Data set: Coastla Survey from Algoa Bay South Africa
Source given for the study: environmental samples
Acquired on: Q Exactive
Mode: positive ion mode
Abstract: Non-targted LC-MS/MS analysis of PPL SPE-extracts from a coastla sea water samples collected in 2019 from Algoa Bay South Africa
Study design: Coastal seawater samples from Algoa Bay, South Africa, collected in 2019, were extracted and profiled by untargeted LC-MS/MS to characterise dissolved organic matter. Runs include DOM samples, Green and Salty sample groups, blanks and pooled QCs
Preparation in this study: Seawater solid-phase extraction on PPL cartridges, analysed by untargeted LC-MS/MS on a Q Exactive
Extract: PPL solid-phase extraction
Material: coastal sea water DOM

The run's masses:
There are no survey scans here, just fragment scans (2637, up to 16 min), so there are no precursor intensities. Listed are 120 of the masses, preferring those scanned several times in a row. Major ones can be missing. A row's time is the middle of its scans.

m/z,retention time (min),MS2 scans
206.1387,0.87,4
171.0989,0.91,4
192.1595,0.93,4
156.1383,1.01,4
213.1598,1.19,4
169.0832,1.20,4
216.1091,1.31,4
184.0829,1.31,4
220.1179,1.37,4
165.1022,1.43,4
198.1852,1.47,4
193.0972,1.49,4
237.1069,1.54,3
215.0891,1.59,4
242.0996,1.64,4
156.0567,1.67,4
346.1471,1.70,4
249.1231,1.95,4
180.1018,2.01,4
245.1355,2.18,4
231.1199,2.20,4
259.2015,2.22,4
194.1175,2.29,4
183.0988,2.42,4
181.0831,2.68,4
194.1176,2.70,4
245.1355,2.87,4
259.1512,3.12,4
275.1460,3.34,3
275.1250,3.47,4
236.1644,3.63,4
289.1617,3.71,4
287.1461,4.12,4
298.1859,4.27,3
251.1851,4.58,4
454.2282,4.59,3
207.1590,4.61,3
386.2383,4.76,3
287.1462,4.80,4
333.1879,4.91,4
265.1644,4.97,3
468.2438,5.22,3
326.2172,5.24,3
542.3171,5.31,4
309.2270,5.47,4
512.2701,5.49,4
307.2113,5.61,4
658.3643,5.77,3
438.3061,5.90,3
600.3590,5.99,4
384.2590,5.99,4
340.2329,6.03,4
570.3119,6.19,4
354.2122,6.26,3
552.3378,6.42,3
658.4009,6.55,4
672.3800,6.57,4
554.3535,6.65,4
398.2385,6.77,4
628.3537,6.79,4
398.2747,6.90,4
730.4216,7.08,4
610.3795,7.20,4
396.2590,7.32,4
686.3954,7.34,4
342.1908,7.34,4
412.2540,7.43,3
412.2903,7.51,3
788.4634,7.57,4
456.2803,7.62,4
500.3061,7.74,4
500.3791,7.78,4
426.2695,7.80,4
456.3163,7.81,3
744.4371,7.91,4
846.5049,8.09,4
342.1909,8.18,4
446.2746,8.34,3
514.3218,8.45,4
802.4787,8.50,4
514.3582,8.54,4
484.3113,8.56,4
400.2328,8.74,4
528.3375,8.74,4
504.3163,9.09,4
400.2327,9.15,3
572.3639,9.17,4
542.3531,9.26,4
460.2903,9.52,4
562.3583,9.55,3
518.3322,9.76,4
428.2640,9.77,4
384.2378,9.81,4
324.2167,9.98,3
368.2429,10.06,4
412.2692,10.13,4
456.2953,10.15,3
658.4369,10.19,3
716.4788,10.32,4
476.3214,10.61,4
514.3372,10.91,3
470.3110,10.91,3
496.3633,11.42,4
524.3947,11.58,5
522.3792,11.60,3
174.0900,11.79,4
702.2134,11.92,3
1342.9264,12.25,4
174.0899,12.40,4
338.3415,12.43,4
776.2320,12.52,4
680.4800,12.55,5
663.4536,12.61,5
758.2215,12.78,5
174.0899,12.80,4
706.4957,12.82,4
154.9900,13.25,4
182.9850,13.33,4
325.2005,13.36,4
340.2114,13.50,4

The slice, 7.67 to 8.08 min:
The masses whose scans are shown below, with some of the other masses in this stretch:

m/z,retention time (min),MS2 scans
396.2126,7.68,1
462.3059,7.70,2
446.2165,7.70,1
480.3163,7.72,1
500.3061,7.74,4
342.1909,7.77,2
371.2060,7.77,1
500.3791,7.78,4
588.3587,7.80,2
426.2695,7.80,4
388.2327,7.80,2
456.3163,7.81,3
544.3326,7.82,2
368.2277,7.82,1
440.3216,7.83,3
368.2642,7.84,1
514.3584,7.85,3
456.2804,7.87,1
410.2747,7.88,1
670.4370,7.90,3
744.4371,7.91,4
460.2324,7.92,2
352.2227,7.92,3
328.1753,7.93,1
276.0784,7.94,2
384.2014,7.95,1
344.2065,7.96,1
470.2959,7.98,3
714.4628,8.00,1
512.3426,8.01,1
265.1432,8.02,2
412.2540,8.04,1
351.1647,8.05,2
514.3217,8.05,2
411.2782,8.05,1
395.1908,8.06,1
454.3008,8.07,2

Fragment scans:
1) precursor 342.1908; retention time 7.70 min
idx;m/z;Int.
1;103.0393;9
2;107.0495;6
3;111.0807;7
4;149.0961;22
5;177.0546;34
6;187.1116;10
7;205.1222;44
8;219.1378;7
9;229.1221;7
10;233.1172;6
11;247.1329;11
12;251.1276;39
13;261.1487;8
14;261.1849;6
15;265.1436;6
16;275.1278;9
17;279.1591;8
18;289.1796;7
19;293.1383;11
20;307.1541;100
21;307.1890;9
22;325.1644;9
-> C17H28NO6+; most likely C17H24O6 as [M+NH4]+. No structure assigned. Confidence 0.99.
Peak formulas, by exact mass:
103.0393 C4H7O3+
107.0495 C7H7O+
111.0807 C7H11O+
149.0961 C10H13O+
177.0546 C10H9O3+
187.1116 C13H15O+
205.1222 C13H17O2+
219.1378 C14H19O2+
229.1221 C15H17O2+
233.1172 C14H17O3+
247.1329 C15H19O3+
251.1276 C14H19O4+ (C3H9NO2 lost)
261.1487 C16H21O3+
265.1436 C15H21O4+ (C2H7NO2 lost)
275.1278 C16H19O4+
279.1591 C16H23O4+ (CH5NO2 lost)
293.1383 C16H21O5+
307.1541 C17H23O5+ (H2O + NH3 lost)
325.1644 C17H25O6+ (NH3 lost)

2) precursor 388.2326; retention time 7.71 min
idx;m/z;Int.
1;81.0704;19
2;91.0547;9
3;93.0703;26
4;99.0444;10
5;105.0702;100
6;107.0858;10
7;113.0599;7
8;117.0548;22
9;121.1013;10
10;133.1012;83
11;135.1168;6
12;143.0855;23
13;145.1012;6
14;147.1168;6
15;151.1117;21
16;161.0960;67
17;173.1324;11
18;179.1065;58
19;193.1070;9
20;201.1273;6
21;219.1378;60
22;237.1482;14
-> C19H34NO7+; most likely C19H30O7 as [M+NH4]+. No structure assigned. Confidence 0.96.
Peak formulas, by exact mass:
81.0704 C6H9+
91.0547 C7H7+
93.0703 C7H9+
99.0444 C5H7O2+
105.0702 C8H9+
107.0858 C8H11+
113.0599 C6H9O2+
117.0548 C5H9O3+
121.1013 C9H13+
133.1012 C10H13+
135.1168 C10H15+
143.0855 C11H11+
145.1012 C11H13+
147.1168 C11H15+
151.1117 C10H15O+
161.0960 C11H13O+
173.1324 C13H17+
179.1065 C11H15O2+
193.1070 C8H17O5+
201.1273 C14H17O+
237.1482 C14H21O3+

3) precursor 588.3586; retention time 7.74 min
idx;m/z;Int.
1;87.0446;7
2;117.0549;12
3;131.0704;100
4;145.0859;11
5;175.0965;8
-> C26H54NO13+; most likely C26H50O13 as [M+NH4]+. No structure assigned. Confidence 0.99. Likely class: Carboxylic acids and derivatives.
Peak formulas, by exact mass:
87.0446 C4H7O2+
117.0549 C5H9O3+
131.0704 C6H11O3+
145.0859 C7H13O3+
175.0965 C8H15O4+
Ranked candidates for C26H50O13 [M+NH4]+:
CCOC(=O)CCOCCOCCOCCOCCOCCOCCOCCOCCOCCC(=O)OCC 13%
COC(=O)CCOCCOCCOCCOCCOCCOCCOCCOCCOCC(=O)OC(C)(C)C 9%
not listed 78%

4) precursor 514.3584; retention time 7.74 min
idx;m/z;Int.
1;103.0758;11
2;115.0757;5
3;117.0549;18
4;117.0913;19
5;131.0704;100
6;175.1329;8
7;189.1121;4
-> C24H52NO10+; most likely C24H48O10 as [M+NH4]+. No structure assigned. Confidence 0.98. Likely class: Organooxygen compounds.
Peak formulas, by exact mass:
103.0758 C5H11O2+
115.0757 C6H11O2+
117.0549 C5H9O3+
117.0913 C6H13O2+
131.0704 C6H11O3+
175.1329 C9H19O3+
189.1121 C9H17O4+
Ranked candidates for C24H48O10 [M+NH4]+:
CC(O)COC(C)COC(C)COC(C)COC(C)COC(C)COC(C)COC(C)C(=O)O (in silico) 13%
CC(O)COC(C)COC(C)COC(C)COC(C)COC(C)COC(C)COCCC(=O)O 10%
CC(O)COC(C)COC(C)COC(C)C(=O)OC(C)COC(C)COC(C)COC(C)CO 4%
not listed 73%

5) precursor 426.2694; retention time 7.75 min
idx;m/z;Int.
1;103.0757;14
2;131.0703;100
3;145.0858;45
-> C19H40NO9+; most likely C19H36O9 as [M+NH4]+. No structure assigned. Confidence 0.85.
Peak formulas, by exact mass:
103.0757 C5H11O2+
131.0703 C6H11O3+
145.0858 C7H13O3+

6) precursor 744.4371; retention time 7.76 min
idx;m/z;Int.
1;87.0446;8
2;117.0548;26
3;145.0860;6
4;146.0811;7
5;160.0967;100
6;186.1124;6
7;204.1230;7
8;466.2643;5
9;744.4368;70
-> Level 4: C34H66NO16+.
Peak formulas, by exact mass:
87.0446 C4H7O2+
117.0548 C5H9O3+
145.0860 C7H13O3+
146.0811 C6H12NO3+
160.0967 C7H14NO3+
186.1124 C9H16NO3+
204.1230 C9H18NO4+
466.2643 C21H40NO10+
744.4368 C34H66NO16+ precursor

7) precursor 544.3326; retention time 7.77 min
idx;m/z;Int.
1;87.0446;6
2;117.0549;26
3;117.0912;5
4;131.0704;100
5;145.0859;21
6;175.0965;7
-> C24H50NO12+; most likely C24H46O12 as [M+NH4]+. No structure assigned. Confidence 0.99.
Peak formulas, by exact mass:
87.0446 C4H7O2+
117.0549 C5H9O3+
117.0912 C6H13O2+
131.0704 C6H11O3+
145.0859 C7H13O3+
175.0965 C8H15O4+

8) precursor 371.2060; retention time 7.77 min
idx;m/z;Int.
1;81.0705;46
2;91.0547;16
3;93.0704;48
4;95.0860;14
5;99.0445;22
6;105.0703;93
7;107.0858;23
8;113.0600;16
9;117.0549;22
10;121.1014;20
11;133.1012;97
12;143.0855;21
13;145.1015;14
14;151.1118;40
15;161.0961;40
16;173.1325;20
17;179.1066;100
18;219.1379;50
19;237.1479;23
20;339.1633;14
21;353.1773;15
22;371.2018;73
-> Appears at about the same time as scan 2, and the two masses fit one molecule, C19H30O7, as [M+NH4]+ there and [M+H]+ here. From this scan alone: Tentative formulas, best first: C19H31O7+ 0.83. If C19H31O7+: fragments: 237.1479 C14H21O3+, 219.1379 C14H19O2+, 179.1066 C11H15O2+, 173.1325 C13H17+, 161.0961 C11H13O+, 151.1118 C10H15O+, 145.1015 C11H13+, 143.0855 C11H11+, 133.1012 C10H13+, 121.1014 C9H13+, 117.0549 C5H9O3+, 113.0600 C6H9O2+, 107.0858 C8H11+, 105.0703 C8H9+, 99.0445 C5H7O2+, 95.0860 C7H11+, 93.0704 C7H9+, 91.0547 C7H7+, 81.0705 C6H9+. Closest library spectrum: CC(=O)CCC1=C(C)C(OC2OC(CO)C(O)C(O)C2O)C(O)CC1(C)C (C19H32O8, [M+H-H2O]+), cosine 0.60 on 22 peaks; too weak to name it. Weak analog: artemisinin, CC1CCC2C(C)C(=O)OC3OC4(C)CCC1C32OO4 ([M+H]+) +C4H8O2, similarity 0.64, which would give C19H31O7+.

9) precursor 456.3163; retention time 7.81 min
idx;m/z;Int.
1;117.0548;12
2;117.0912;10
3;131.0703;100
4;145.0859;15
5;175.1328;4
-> C21H46NO9+; most likely C21H42O9 as [M+NH4]+. No structure assigned. Confidence 0.99.
Peak formulas, by exact mass:
117.0548 C5H9O3+
117.0912 C6H13O2+
131.0703 C6H11O3+
145.0859 C7H13O3+
175.1328 C9H19O3+

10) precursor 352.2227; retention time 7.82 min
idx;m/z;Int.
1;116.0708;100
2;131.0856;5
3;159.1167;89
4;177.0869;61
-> Tentative composition C18H30N3O4+. Confidence 0.75.
Peak formulas, by exact mass:
116.0708 C5H10NO2+
131.0856 C10H11+
159.1167 C12H15+
177.0869 C6H13N2O4+

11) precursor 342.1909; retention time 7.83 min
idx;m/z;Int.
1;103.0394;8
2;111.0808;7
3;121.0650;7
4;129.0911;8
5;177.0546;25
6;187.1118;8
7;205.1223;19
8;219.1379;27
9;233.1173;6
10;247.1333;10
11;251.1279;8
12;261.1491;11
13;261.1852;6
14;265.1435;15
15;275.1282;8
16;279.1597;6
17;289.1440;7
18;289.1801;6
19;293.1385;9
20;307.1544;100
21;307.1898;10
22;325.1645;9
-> C17H28NO6+; most likely C17H24O6 as [M+NH4]+. No structure assigned. Confidence 0.93.
Peak formulas, by exact mass:
103.0394 C4H7O3+
111.0808 C7H11O+
121.0650 C8H9O+
129.0911 C7H13O2+
177.0546 C10H9O3+
187.1118 C13H15O+
205.1223 C13H17O2+
219.1379 C14H19O2+
233.1173 C14H17O3+
247.1333 C15H19O3+
251.1279 C14H19O4+ (C3H9NO2 lost)
261.1491 C16H21O3+
265.1435 C15H21O4+ (C2H7NO2 lost)
275.1282 C16H19O4+
279.1597 C16H23O4+ (CH5NO2 lost)
289.1440 C17H21O4+ (2 H2O + NH3 lost)
293.1385 C16H21O5+
307.1544 C17H23O5+ (H2O + NH3 lost)
325.1645 C17H25O6+ (NH3 lost)

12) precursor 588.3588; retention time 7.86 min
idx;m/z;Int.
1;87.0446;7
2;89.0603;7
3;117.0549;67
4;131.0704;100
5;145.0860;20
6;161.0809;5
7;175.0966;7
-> C26H54NO13+; most likely C26H50O13 as [M+NH4]+. No structure assigned. Confidence 0.99. Likely class: Carboxylic acids and derivatives.
Peak formulas, by exact mass:
87.0446 C4H7O2+
89.0603 C4H9O2+
117.0549 C5H9O3+
131.0704 C6H11O3+
145.0860 C7H13O3+
161.0809 C7H13O4+
175.0966 C8H15O4+
Ranked candidates for C26H50O13 [M+NH4]+:
CCOC(=O)CCOCCOCCOCCOCCOCCOCCOCCOCCOCCC(=O)OCC 13%
COC(=O)CCOCCOCCOCCOCCOCCOCCOCCOCCOCC(=O)OC(C)(C)C 9%
not listed 78%

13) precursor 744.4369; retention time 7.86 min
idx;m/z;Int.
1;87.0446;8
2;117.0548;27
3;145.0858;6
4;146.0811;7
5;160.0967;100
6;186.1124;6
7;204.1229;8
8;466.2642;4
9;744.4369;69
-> Level 4: C34H66NO16+.
Peak formulas, by exact mass:
87.0446 C4H7O2+
117.0548 C5H9O3+
145.0858 C7H13O3+
146.0811 C6H12NO3+
160.0967 C7H14NO3+
186.1124 C9H16NO3+
204.1229 C9H18NO4+
466.2642 C21H40NO10+
744.4369 C34H66NO16+ precursor

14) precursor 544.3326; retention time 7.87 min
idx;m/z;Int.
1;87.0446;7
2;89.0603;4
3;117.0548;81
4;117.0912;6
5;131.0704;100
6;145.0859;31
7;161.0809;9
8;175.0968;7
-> C24H50NO12+; most likely C24H46O12 as [M+NH4]+. No structure assigned. Confidence 0.99.
Peak formulas, by exact mass:
87.0446 C4H7O2+
89.0603 C4H9O2+
117.0548 C5H9O3+
117.0912 C6H13O2+
131.0704 C6H11O3+
145.0859 C7H13O3+
161.0809 C7H13O4+
175.0968 C8H15O4+

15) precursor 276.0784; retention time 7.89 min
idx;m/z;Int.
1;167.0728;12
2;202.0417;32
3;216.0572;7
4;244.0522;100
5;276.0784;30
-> C15H15ClNO2+; most likely C15H14ClNO2 as [M+H]+. No structure assigned. Confidence 0.99.
Peak formulas, by exact mass:
167.0728 C12H9N+•
202.0417 C12H9ClN+ (C3H6O2 lost)
216.0572 C13H11ClN+ (C2H4O2 lost)
244.0522 C14H11ClNO+ (CH4O lost)
276.0784 C15H15ClNO2+ precursor
Ranked candidates for C15H14ClNO2 [M+H]+:
methyl 3-(4-chlorophenyl)-3-pyridin-2-ylpropanoate, COC(=O)CC(c1ccc(Cl)cc1)c1ccccn1 (in silico) 20%
not listed 80%

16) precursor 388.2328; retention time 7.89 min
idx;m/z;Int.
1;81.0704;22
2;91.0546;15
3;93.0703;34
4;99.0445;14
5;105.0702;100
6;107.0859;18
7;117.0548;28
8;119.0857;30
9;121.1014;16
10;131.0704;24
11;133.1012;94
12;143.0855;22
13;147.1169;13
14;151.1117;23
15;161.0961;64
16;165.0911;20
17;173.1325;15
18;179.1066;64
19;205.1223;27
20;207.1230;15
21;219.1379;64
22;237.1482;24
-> C19H34NO7+; most likely C19H30O7 as [M+NH4]+. No structure assigned. Confidence 0.95.
Peak formulas, by exact mass:
81.0704 C6H9+
91.0546 C7H7+
93.0703 C7H9+
99.0445 C5H7O2+
105.0702 C8H9+
107.0859 C8H11+
117.0548 C5H9O3+
119.0857 C9H11+
121.1014 C9H13+
131.0704 C6H11O3+
133.1012 C10H13+
143.0855 C11H11+
147.1169 C11H15+
151.1117 C10H15O+
161.0961 C11H13O+
165.0911 C10H13O2+
173.1325 C13H17+
179.1066 C11H15O2+
205.1223 C13H17O2+
207.1230 C9H19O5+
237.1482 C14H21O3+

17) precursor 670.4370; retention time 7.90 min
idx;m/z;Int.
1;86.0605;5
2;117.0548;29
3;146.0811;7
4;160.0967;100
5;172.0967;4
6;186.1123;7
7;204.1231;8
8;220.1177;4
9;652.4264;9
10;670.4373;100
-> Level 4: C32H64NO13+.
Peak formulas, by exact mass:
86.0605 C4H8NO+
117.0548 C5H9O3+
146.0811 C6H12NO3+
160.0967 C7H14NO3+
172.0967 C8H14NO3+
186.1123 C9H16NO3+
204.1231 C9H18NO4+
220.1177 C9H18NO5+
652.4264 C32H62NO12+ (H2O lost)
670.4373 C32H64NO13+ precursor

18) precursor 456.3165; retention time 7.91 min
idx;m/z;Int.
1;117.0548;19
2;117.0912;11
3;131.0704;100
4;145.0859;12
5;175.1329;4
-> C21H46NO9+; most likely C21H42O9 as [M+NH4]+. No structure assigned. Confidence 0.98.
Peak formulas, by exact mass:
117.0548 C5H9O3+
117.0912 C6H13O2+
131.0704 C6H11O3+
145.0859 C7H13O3+
175.1329 C9H19O3+

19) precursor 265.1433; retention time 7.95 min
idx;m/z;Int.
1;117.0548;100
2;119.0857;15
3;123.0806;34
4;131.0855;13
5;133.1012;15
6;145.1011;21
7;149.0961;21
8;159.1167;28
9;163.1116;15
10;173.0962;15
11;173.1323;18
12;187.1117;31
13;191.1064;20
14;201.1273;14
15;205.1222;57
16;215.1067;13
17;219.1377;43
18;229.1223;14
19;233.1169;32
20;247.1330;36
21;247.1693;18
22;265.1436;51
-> Ion formula C15H21O4+; adduct and structure open. Confidence 1.00.
Peak formulas, by exact mass:
117.0548 C5H9O3+
119.0857 C9H11+
123.0806 C8H11O+
131.0855 C10H11+
133.1012 C10H13+
145.1011 C11H13+
149.0961 C10H13O+
159.1167 C12H15+
163.1116 C11H15O+
173.0962 C12H13O+ (C3H8O3 lost)
173.1323 C13H17+ (C2H4O4 lost)
187.1117 C13H15O+ (C2H6O3 lost)
191.1064 C12H15O2+ (C3H6O2 lost)
201.1273 C14H17O+ (CH2O2 + H2O lost)
205.1222 C13H17O2+ (C2H4O2 lost)
215.1067 C14H15O2+
219.1377 C14H19O2+ (CH2O2 lost)
229.1223 C15H17O2+ (2 H2O lost)
233.1169 C14H17O3+ (CH4O lost)
247.1330 C15H19O3+ (H2O lost)
265.1436 C15H21O4+ precursor

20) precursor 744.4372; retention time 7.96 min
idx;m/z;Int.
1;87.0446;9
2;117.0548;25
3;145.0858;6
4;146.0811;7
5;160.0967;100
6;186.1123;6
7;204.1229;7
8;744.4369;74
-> The ion is best explained as C34H66NO16+.
Peak formulas, by exact mass:
87.0446 C4H7O2+
117.0548 C5H9O3+
145.0858 C7H13O3+
146.0811 C6H12NO3+
160.0967 C7H14NO3+
186.1123 C9H16NO3+
204.1229 C9H18NO4+
744.4369 C34H66NO16+ precursor

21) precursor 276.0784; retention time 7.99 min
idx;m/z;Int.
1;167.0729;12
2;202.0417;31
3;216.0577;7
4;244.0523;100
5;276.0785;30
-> C15H15ClNO2+; most likely C15H14ClNO2 as [M+H]+. No structure assigned. Confidence 0.99.
Peak formulas, by exact mass:
167.0729 C12H9N+•
202.0417 C12H9ClN+ (C3H6O2 lost)
216.0577 C13H11ClN+ (C2H4O2 lost)
244.0523 C14H11ClNO+ (CH4O lost)
276.0785 C15H15ClNO2+ precursor
Ranked candidates for C15H14ClNO2 [M+H]+:
methyl 3-(4-chlorophenyl)-3-pyridin-2-ylpropanoate, COC(=O)CC(c1ccc(Cl)cc1)c1ccccn1 (in silico) 20%
not listed 80%

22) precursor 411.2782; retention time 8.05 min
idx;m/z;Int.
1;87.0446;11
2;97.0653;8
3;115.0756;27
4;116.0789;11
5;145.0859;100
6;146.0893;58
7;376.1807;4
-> Fragments with one fitting formula: 145.0859 C7H13O3+, 115.0756 C6H11O2+, 97.0653 C6H9O+, 87.0446 C4H7O2+. No confident formula. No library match.

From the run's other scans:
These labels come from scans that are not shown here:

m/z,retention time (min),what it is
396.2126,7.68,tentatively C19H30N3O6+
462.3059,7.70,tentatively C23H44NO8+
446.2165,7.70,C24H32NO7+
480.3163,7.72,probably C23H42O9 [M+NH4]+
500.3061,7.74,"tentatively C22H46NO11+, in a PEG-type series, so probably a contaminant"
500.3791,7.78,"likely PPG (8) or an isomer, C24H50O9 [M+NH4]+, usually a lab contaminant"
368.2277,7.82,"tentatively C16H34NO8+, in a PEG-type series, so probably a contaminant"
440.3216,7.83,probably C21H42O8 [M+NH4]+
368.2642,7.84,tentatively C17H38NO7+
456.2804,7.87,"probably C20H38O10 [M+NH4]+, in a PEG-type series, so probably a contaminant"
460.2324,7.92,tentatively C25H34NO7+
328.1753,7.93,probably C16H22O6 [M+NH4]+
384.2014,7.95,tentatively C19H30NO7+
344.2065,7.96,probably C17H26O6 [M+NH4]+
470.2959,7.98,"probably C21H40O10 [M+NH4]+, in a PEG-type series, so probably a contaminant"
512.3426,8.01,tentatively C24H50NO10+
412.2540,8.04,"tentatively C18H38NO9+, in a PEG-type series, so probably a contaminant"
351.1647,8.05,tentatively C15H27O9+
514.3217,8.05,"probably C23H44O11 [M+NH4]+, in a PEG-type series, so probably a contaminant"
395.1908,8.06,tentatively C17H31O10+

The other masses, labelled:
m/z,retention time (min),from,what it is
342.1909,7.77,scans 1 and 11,probably C17H24O6 [M+NH4]+
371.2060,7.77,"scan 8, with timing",probably [M+H]+ of the molecule that gives 388.2327 (C19H30O7)
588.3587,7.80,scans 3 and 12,"probably C26H50O13 [M+NH4]+, in a PEG-type series, so probably a contaminant"
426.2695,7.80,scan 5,"probably C19H36O9 [M+NH4]+, in a PEG-type series, so probably a contaminant"
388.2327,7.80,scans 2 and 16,probably C19H30O7 [M+NH4]+
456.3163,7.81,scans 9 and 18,probably C21H42O9 [M+NH4]+
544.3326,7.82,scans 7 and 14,"probably C24H46O12 [M+NH4]+, in a PEG-type series, so probably a contaminant"
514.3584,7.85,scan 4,probably C24H48O10 [M+NH4]+
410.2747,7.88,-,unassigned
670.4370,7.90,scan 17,C32H64NO13+
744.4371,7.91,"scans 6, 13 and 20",C34H66NO16+
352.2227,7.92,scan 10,tentatively C18H30N3O4+
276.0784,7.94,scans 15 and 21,probably C15H14ClNO2 [M+H]+
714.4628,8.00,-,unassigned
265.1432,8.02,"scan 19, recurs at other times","C15H21O4+ (perhaps background, or a peak's tail)"
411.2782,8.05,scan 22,unassigned
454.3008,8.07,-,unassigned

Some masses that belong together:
- At 7.80 min, 2 masses probably come from one molecule, C19H30O7: 388.2327 [M+NH4]+ and 371.2060 [M+H]+.